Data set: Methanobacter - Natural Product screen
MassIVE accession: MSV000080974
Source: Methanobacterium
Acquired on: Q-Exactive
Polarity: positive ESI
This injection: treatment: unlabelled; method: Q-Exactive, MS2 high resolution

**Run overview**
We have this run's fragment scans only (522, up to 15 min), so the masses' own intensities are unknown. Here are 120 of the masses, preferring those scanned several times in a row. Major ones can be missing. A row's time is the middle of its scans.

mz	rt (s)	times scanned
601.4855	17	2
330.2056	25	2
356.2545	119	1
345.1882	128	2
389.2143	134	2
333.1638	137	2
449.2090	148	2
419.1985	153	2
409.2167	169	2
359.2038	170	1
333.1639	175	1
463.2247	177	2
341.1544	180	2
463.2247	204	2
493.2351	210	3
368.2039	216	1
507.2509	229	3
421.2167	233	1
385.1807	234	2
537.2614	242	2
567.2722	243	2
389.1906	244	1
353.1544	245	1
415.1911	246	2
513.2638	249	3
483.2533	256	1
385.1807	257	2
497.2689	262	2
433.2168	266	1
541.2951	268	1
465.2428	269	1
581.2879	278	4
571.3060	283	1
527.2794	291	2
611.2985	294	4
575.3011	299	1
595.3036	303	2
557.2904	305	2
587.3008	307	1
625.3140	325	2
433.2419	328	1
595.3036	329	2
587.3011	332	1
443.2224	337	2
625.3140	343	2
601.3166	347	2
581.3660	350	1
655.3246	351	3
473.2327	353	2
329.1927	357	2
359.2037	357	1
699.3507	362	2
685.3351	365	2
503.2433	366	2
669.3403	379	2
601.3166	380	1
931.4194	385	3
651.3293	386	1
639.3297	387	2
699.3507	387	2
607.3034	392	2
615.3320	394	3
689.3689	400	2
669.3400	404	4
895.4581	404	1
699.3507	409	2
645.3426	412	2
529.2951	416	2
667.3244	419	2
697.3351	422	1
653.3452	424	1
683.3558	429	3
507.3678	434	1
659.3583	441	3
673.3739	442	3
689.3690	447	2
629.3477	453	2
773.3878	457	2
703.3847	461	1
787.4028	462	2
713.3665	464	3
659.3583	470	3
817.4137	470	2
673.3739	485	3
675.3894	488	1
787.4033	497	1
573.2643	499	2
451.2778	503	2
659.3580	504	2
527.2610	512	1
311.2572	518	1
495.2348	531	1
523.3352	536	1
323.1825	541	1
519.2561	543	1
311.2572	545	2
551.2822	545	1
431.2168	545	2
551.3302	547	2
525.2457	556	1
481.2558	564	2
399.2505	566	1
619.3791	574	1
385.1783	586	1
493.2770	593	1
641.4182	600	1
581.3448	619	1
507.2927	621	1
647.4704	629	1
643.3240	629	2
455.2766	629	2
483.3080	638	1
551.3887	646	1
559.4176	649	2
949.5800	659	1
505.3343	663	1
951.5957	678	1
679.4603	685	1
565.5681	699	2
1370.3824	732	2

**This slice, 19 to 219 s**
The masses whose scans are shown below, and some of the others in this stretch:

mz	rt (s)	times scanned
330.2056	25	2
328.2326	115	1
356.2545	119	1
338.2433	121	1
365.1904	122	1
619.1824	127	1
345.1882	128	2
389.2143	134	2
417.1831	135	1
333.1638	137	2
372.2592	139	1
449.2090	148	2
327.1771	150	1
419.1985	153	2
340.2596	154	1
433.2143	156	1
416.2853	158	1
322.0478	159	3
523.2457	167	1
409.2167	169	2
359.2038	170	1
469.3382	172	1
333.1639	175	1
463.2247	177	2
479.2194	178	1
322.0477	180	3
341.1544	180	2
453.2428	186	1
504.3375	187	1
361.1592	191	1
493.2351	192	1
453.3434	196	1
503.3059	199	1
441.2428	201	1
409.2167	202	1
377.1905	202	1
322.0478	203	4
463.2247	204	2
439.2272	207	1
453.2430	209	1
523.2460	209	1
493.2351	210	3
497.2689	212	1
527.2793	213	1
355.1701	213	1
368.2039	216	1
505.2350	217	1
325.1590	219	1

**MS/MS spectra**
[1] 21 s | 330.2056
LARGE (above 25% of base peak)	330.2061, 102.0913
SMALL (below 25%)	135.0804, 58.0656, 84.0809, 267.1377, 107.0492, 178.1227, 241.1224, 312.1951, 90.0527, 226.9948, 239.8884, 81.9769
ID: C20H28NO3+; most likely C20H27NO3 as [M+H]+. No structure assigned. Confidence 0.98.
Ranked candidates for C20H27NO3 [M+H]+: 48% CN(C)CC(O)COc1ccc(C(C)(C)c2ccc(O)cc2)cc1; 20% COc1cccc(CCc2ccccc2OCC(O)CN(C)C)c1; 32% other
Fragment ions: m/z 58.0656 C3H8N+; m/z 84.0809 C5H10N+; m/z 102.0913 C5H12NO+; m/z 107.0492 C7H7O+; m/z 135.0804 C9H11O+ (C11H17NO2 lost); m/z 267.1377 C18H19O2+; m/z 330.2061 precursor

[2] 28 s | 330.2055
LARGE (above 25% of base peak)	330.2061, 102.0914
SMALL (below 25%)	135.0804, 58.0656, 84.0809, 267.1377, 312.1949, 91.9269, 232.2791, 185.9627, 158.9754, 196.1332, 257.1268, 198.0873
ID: C20H28NO3+; most likely C20H27NO3 as [M+H]+. No structure assigned. Confidence 0.98.
Ranked candidates for C20H27NO3 [M+H]+: 48% CN(C)CC(O)COc1ccc(C(C)(C)c2ccc(O)cc2)cc1; 20% COc1cccc(CCc2ccccc2OCC(O)CN(C)C)c1; 32% other
Fragment ions: m/z 58.0656 C3H8N+; m/z 84.0809 C5H10N+; m/z 102.0914 C5H12NO+; m/z 135.0804 C9H11O+ (C11H17NO2 lost); m/z 267.1377 C18H19O2+; m/z 312.1949 C20H26NO2+ (H2O lost); m/z 330.2061 precursor

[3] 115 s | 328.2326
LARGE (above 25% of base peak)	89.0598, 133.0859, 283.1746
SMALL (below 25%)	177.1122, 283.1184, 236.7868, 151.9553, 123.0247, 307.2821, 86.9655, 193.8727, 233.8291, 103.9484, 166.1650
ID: Tentatively CCOCCOCCOCCOCCOCCOCCO (C14H30O7, [M+NH4]+). Confidence 0.61. Likely class: Organooxygen compounds.
Ranked candidates for C14H30O7 [M+NH4]+: 61% CCOCCOCCOCCOCCOCCOCCO; 39% other
Fragment ions: m/z 89.0598 C4H9O2+; m/z 133.0859 C6H13O3+; m/z 177.1122 C8H17O4+; m/z 283.1746 C12H27O7+ (C2H7N lost)

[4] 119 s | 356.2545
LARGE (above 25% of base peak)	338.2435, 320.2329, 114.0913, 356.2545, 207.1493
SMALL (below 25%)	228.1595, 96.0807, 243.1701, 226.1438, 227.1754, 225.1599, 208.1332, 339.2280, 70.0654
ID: C18H34N3O4+; most likely C18H33N3O4 as [M+H]+. No structure assigned. Confidence 0.71.
Fragment ions: m/z 70.0654 C4H8N+; m/z 96.0807 C6H10N+; m/z 114.0913 C6H12NO+; m/z 207.1493 C12H19N2O+ (C6H15NO3 lost); m/z 208.1332 C12H18NO2+ (C6H16N2O2 lost); m/z 225.1599 C12H21N2O2+ (C6H13NO2 lost); m/z 226.1438 C12H20NO3+ (C6H14N2O lost); m/z 227.1754 C12H23N2O2+ (C6H11NO2 lost); m/z 228.1595 C12H22NO3+ (C6H12N2O lost); m/z 243.1701 C12H23N2O3+ (C6H11NO lost); m/z 320.2329 C18H30N3O2+ (2 H2O lost); m/z 338.2435 C18H32N3O3+ (H2O lost); m/z 339.2280 C18H31N2O4+ (NH3 lost); m/z 356.2545 precursor

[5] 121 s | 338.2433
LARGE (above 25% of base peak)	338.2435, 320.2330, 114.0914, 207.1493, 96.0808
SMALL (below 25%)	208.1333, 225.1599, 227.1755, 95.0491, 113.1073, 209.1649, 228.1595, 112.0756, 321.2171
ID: Appears at about the same time as scan 4, and the two masses fit one molecule, C18H33N3O4, as [M+H]+ there and [M+H-H2O]+ here. The ion is then C18H32N3O3+.
Fragment ions: m/z 95.0491 C6H7O+; m/z 96.0808 C6H10N+; m/z 112.0756 C6H10NO+; m/z 113.1073 C6H13N2+; m/z 114.0914 C6H12NO+; m/z 207.1493 C12H19N2O+ (C6H13NO2 lost); m/z 208.1333 C12H18NO2+ (C6H14N2O lost); m/z 209.1649 C12H21N2O+ (C6H11NO2 lost); m/z 225.1599 C12H21N2O2+ (C6H11NO lost); m/z 227.1755 C12H23N2O2+ (C6H9NO lost); m/z 228.1595 C12H22NO3+ (C6H10N2 lost); m/z 320.2330 C18H30N3O2+ (H2O lost); m/z 321.2171 C18H29N2O3+ (NH3 lost); m/z 338.2435 precursor

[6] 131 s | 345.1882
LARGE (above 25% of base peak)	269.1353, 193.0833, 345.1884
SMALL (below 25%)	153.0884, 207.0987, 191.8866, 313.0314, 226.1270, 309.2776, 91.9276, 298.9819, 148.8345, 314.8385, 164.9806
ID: No formula scored well. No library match.

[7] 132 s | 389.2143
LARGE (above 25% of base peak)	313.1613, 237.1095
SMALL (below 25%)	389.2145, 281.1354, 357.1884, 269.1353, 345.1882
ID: No formula scored well. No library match.

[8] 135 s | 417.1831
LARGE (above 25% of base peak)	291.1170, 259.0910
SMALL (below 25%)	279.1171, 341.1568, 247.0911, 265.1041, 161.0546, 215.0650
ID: Formula candidates: C22H29N2O4S+ 0.56. The first would be C22H28N2O4S as [M+H]+. Under C22H29N2O4S+: assigned ions: 341.1568 C21H25O2S+, 291.1170 C15H19N2O2S+, 279.1171 C14H19N2O2S+, 259.0910 C14H15N2OS+, 247.0911 C13H15N2OS+. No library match.

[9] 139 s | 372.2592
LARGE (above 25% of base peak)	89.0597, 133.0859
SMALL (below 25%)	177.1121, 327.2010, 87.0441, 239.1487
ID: C16H38NO8+; most likely C16H34O8 as [M+NH4]+. No structure assigned. Confidence 0.94.
Ranked candidates for C16H34O8 [M+NH4]+: 20% CCOCCOCCOCCOCCOCCOCCOCCO; 80% other
Fragment ions: m/z 89.0597 C4H9O2+; m/z 133.0859 C6H13O3+; m/z 177.1121 C8H17O4+; m/z 327.2010 C14H31O8+ (C2H7N lost)

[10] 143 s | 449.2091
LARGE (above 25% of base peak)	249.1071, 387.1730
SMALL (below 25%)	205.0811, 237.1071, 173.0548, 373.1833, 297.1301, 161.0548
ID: Small ions: 173.0548 C6H9N2O4+. Formula candidates: C23H33N2O5S+ 0.13. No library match.

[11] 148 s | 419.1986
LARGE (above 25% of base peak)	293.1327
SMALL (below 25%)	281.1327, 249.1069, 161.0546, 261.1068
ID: Formula candidates: C22H31N2O4S+ 0.23. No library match.

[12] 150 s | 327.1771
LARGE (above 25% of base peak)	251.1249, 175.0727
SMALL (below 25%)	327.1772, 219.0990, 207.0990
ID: No formula scored well. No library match.

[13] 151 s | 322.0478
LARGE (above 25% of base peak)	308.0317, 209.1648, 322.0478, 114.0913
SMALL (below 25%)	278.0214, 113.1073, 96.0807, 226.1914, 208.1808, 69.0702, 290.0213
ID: Small ions: 113.1073 C6H13N2+, 96.0807 C6H10N+. No formula scored well. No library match.

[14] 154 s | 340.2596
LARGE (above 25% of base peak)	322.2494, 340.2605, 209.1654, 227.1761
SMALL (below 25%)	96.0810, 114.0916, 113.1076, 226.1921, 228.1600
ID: Likely O=C1CCCCCNC(=O)CCCCCNC(=O)CCCCCN1 (C18H33N3O3, [M+H]+). Confidence 0.75.
Ranked candidates for C18H33N3O3 [M+H]+: 75% O=C1CCCCCNC(=O)CCCCCNC(=O)CCCCCN1; 25% other
Fragment ions: m/z 96.0810 C6H10N+; m/z 113.1076 C6H13N2+; m/z 114.0916 C6H12NO+; m/z 209.1654 C12H21N2O+ (C6H13NO2 lost); m/z 226.1921 C12H24N3O+ (C6H10O2 lost); m/z 227.1761 C12H23N2O2+ (C6H11NO lost); m/z 322.2494 C18H32N3O2+ (H2O lost); m/z 340.2605 precursor

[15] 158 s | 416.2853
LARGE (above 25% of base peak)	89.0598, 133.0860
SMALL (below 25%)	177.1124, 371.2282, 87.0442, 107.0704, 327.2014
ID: C18H42NO9+; most likely C18H38O9 as [M+NH4]+. No structure assigned. Confidence 0.83. Likely class: Organooxygen compounds.
Ranked candidates for C18H38O9 [M+NH4]+: 41% 3,6,9,12,15,18,21,24-octaoxahexacosan-1-ol, CCOCCOCCOCCOCCOCCOCCOCCOCCO; 59% other
Fragment ions: m/z 87.0442 C4H7O2+; m/z 89.0598 C4H9O2+; m/z 133.0860 C6H13O3+; m/z 177.1124 C8H17O4+; m/z 371.2282 C16H35O9+ (C2H7N lost)

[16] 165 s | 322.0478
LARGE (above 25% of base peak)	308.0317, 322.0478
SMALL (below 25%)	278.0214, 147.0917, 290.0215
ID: Formula candidates: C13H12N3O5S+ 0.23. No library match.

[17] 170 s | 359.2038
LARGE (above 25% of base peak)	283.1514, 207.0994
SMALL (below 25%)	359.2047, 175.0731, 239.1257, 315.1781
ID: No formula scored well. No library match.

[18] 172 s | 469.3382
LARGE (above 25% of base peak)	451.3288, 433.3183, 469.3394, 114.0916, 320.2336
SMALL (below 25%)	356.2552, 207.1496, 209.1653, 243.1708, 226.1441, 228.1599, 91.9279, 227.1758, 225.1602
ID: C24H45N4O5+; most likely C24H44N4O5 as [M+H]+. No structure assigned. Confidence 0.90.
Ranked candidates for C24H44N4O5 [M+H]+: 11% O=C1CCCCCNC(=O)CCCCCNC(=O)CCCC(O)CNC(=O)CCCCCN1 (in silico); 3% O=C1CCCCCNC(=O)CCCCCNC(=O)CCC(O)CCNC(=O)CCCCCN1 (in silico); 86% other
Fragment ions: m/z 114.0916 C6H12NO+; m/z 207.1496 C12H19N2O+; m/z 209.1653 C12H21N2O+; m/z 225.1602 C12H21N2O2+; m/z 226.1441 C12H20NO3+; m/z 227.1758 C12H23N2O2+; m/z 228.1599 C12H22NO3+; m/z 243.1708 C12H23N2O3+; m/z 320.2336 C18H30N3O2+ (C6H15NO3 lost); m/z 356.2552 C18H34N3O4+ (C6H11NO lost); m/z 433.3183 C24H41N4O3+ (2 H2O lost); m/z 451.3288 C24H43N4O4+ (H2O lost); m/z 469.3394 precursor

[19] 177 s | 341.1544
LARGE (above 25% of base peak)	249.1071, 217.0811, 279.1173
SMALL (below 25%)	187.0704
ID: C11H22N6NaO5+; most likely C11H22N6O5 as [M+Na]+. No structure assigned. Confidence 0.77.
Ranked candidates for C11H22N6O5 [M+Na]+: 20% COCNc1nc(N(CO)COC)nc(N(CO)COC)n1; 17% COCN(CO)c1nc(NCO)nc(N(COC)COC)n1; 63% other
Fragment ions: m/z 217.0811 C8H13N2O5+ (C3H9N4Na lost); m/z 249.1071 C8H14N6NaO2+ (C3H8O3 lost); m/z 279.1173 C9H16N6NaO3+ (C2H6O2 lost)

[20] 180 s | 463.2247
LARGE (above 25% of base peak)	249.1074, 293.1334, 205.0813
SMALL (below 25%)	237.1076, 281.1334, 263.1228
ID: No formula scored well. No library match.

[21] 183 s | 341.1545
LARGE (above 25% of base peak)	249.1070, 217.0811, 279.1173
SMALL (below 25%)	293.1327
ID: C11H22N6NaO5+; most likely C11H22N6O5 as [M+Na]+. No structure assigned. Confidence 0.77.
Ranked candidates for C11H22N6O5 [M+Na]+: 20% COCNc1nc(N(CO)COC)nc(N(CO)COC)n1; 17% COCN(CO)c1nc(NCO)nc(N(COC)COC)n1; 63% other
Fragment ions: m/z 217.0811 C8H13N2O5+ (C3H9N4Na lost); m/z 249.1070 C8H14N6NaO2+ (C3H8O3 lost); m/z 279.1173 C9H16N6NaO3+ (C2H6O2 lost)

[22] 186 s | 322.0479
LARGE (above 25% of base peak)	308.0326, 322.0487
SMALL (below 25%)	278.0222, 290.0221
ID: Formula candidates: C13H12N3O5S+ 0.22. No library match.

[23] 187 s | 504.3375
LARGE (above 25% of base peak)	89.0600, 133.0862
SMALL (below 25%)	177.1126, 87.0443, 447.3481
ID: Tentatively CCOCCOCCOCCOCCOCCOCCOCCOCCOCCOCCO (C22H46O11, [M+NH4]+). Confidence 0.61.
Ranked candidates for C22H46O11 [M+NH4]+: 61% CCOCCOCCOCCOCCOCCOCCOCCOCCOCCOCCO; 3% OCCOCCOCCOCCOCCCCOCCOCCOCCOCCOCCO; 36% other
Fragment ions: m/z 87.0443 C4H7O2+; m/z 89.0600 C4H9O2+; m/z 133.0862 C6H13O3+; m/z 177.1126 C8H17O4+

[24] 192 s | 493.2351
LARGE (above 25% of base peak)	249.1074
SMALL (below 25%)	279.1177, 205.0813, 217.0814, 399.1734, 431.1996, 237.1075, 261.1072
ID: Formula candidates: C25H37N2O6S+ 0.11. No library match.

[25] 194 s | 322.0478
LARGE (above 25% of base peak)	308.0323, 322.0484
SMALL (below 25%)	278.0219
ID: Formula candidates: C13H12N3O5S+ 0.10. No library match.

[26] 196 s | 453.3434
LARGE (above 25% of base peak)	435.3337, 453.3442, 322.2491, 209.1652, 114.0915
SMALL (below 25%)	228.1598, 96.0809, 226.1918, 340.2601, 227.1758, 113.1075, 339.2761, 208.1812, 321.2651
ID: Ion formula C24H45N4O4+; adduct and structure open. Confidence 0.99. Likely class: Lactams.
Fragment ions: m/z 96.0809 C6H10N+; m/z 113.1075 C6H13N2+; m/z 114.0915 C6H12NO+; m/z 209.1652 C12H21N2O+; m/z 226.1918 C12H24N3O+; m/z 227.1758 C12H23N2O2+; m/z 228.1598 C12H22NO3+; m/z 322.2491 C18H32N3O2+ (C6H13NO2 lost); m/z 339.2761 C18H35N4O2+ (C6H10O2 lost); m/z 340.2601 C18H34N3O3+ (C6H11NO lost); m/z 435.3337 C24H43N4O3+ (H2O lost); m/z 453.3442 precursor

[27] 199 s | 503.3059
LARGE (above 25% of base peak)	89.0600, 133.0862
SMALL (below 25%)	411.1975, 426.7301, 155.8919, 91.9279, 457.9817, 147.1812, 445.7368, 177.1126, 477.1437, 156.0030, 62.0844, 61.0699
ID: Likely undecaethylene glycol, OCCOCCOCCOCCOCCOCCOCCOCCOCCOCCOCCO (C22H46O12, [M+H]+). Confidence 0.83.
Ranked candidates for C22H46O12 [M+H]+: 83% undecaethylene glycol, OCCOCCOCCOCCOCCOCCOCCOCCOCCOCCOCCO; 17% other
Fragment ions: m/z 89.0600 C4H9O2+ from *CCOCCO; m/z 133.0862 C6H13O3+ from *CCOCCOCCO; m/z 177.1126 C8H17O4+ from *CCOCCOCCOCCO

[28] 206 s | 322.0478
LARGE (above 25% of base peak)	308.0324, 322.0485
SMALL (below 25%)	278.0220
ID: Formula candidates: C13H12N3O5S+ 0.25. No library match.

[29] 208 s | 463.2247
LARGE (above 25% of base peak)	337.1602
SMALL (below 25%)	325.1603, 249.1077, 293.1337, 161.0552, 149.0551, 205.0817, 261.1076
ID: Formula candidates: C20H35N2O10+ 0.08. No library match.

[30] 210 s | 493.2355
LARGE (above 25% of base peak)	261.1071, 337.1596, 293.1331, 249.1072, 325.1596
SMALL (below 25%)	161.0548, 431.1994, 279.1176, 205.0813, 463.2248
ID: Formula candidates: C25H37N2O6S+ 0.09. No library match.

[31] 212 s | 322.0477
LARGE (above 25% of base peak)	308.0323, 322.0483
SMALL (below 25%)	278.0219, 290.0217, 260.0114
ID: No formula scored well. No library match.

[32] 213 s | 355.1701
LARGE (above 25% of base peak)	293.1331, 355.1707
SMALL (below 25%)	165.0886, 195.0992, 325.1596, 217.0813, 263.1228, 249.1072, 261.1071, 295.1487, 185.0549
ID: Ion formula probably C12H24N6NaO5+. Confidence 0.67.
Ranked candidates for C12H24N6O5 [M+Na]+: 20% COCN(COC)c1nc(NCO)nc(N(COC)COC)n1; 15% COCNc1nc(N(CO)COC)nc(N(COC)COC)n1; 65% other
Fragment ions: m/z 217.0813 C8H13N2O5+ (C4H11N4Na lost); m/z 249.1072 C8H14N6NaO2+ (C4H10O3 lost); m/z 263.1228 C9H16N6NaO2+ (C3H8O3 lost); m/z 293.1331 C10H18N6NaO3+ (C2H6O2 lost); m/z 295.1487 C10H20N6NaO3+ (C2H4O2 lost); m/z 325.1596 C11H22N6NaO4+ (CH2O lost); m/z 355.1707 precursor

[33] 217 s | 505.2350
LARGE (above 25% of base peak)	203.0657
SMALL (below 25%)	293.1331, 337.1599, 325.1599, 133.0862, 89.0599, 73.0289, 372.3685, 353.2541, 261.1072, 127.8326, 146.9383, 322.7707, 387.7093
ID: Small ions: 133.0862 C6H13O3+, 89.0599 C4H9O2+, 73.0289 C3H5O2+. No formula scored well. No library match.

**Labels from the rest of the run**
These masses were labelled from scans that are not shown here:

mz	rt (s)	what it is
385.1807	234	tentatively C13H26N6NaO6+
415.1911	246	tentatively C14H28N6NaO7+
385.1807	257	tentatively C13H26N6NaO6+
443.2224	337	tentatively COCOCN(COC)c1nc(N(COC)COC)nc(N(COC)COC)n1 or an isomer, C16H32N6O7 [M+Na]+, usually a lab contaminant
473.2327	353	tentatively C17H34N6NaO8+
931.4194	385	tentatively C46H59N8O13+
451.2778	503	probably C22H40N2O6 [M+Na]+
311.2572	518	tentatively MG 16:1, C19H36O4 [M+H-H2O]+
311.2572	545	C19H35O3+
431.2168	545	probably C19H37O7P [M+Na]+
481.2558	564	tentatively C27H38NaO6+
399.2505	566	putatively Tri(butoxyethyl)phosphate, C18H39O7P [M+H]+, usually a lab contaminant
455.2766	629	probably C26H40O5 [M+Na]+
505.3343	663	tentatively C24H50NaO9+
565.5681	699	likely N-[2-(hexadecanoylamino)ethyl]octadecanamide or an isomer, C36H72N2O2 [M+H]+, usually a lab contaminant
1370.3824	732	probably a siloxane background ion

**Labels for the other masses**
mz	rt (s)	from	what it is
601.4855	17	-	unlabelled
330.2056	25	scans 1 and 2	probably C20H27NO3 [M+H]+
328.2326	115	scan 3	tentatively CCOCCOCCOCCOCCOCCOCCO, C14H30O7 [M+NH4]+, usually a lab contaminant
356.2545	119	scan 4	probably C18H33N3O4 [M+H]+
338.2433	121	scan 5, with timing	probably [M+H-H2O]+ of the molecule that gives 356.2545 (C18H33N3O4)
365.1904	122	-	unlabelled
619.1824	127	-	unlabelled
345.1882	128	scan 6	unlabelled
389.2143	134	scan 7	unlabelled
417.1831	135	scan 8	unlabelled
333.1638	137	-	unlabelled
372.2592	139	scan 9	probably C16H34O8 [M+NH4]+
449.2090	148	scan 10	unlabelled
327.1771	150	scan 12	unlabelled
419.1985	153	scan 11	unlabelled
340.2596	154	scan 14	likely O=C1CCCCCNC(=O)CCCCCNC(=O)CCCCCN1, C18H33N3O3 [M+H]+, usually a lab contaminant
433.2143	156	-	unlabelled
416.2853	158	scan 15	probably C18H38O9 [M+NH4]+
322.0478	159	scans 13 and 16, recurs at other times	unlabelled (perhaps background, or a peak's tail)
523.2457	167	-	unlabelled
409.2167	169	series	likely an ethoxylated polymer, one of a series 44.026 Da apart in neutral mass
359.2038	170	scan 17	unlabelled
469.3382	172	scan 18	probably C24H44N4O5 [M+H]+
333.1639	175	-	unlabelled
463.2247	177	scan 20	unlabelled
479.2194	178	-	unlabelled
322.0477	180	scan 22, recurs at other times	unlabelled (perhaps background, or a peak's tail)
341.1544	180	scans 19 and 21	probably C11H22N6O5 [M+Na]+
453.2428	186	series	likely an ethoxylated polymer, one of a series 44.026 Da apart in neutral mass
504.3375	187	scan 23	tentatively CCOCCOCCOCCOCCOCCOCCOCCOCCOCCOCCO, C22H46O11 [M+NH4]+, usually a lab contaminant
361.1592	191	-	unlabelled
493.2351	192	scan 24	unlabelled
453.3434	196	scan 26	C24H45N4O4+
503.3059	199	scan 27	likely undecaethylene glycol, C22H46O12 [M+H]+, usually a lab contaminant
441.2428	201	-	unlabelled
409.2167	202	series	likely an ethoxylated polymer, one of a series 44.026 Da apart in neutral mass
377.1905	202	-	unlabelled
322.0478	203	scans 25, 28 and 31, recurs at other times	unlabelled (perhaps background, or a peak's tail)
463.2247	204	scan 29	unlabelled
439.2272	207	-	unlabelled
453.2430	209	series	likely an ethoxylated polymer, one of a series 44.026 Da apart in neutral mass
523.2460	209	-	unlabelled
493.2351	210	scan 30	unlabelled
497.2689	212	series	likely an ethoxylated polymer, one of a series 44.026 Da apart in neutral mass
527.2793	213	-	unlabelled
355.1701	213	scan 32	tentatively C12H24N6NaO5+
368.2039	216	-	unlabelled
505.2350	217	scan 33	unlabelled
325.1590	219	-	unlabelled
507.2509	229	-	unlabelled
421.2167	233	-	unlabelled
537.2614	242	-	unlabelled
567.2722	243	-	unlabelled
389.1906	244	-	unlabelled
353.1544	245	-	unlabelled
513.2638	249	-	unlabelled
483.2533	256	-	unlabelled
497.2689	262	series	likely an ethoxylated polymer, one of a series 44.026 Da apart in neutral mass
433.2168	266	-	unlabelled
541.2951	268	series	likely an ethoxylated polymer, one of a series 44.026 Da apart in neutral mass
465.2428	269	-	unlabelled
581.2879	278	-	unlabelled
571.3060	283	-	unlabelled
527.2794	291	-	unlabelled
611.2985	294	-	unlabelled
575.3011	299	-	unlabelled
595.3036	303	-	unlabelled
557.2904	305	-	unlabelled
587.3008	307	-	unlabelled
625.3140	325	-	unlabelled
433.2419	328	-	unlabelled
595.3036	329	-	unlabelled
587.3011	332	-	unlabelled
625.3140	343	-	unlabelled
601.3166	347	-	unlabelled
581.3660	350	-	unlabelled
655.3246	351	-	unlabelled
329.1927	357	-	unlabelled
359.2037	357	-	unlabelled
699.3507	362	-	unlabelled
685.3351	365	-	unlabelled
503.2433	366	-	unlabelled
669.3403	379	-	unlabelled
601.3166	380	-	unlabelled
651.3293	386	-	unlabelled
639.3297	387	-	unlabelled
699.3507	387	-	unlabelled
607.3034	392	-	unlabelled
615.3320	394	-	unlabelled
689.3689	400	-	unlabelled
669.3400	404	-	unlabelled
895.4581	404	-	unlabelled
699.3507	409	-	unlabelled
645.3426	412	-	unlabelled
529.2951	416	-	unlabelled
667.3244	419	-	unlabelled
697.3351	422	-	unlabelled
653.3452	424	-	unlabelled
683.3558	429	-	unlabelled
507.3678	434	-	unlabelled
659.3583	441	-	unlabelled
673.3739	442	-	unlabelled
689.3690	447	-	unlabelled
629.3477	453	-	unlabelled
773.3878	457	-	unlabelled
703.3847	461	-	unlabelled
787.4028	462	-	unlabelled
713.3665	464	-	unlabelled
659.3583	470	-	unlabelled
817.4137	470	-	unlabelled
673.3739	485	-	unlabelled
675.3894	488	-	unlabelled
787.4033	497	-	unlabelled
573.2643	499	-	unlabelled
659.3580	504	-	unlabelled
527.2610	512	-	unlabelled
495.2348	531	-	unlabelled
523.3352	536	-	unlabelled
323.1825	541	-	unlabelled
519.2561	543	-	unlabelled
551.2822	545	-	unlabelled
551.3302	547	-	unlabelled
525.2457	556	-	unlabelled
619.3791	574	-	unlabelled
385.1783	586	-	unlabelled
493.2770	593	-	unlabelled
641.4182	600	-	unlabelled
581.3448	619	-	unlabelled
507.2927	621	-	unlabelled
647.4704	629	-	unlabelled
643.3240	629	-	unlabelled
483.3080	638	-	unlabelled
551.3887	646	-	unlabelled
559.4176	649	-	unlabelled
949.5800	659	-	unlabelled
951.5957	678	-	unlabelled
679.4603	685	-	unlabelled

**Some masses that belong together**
- At 119 s, 2 masses probably come from one molecule, C18H33N3O4: 356.2545 [M+H]+ and 338.2433 [M+H-H2O]+.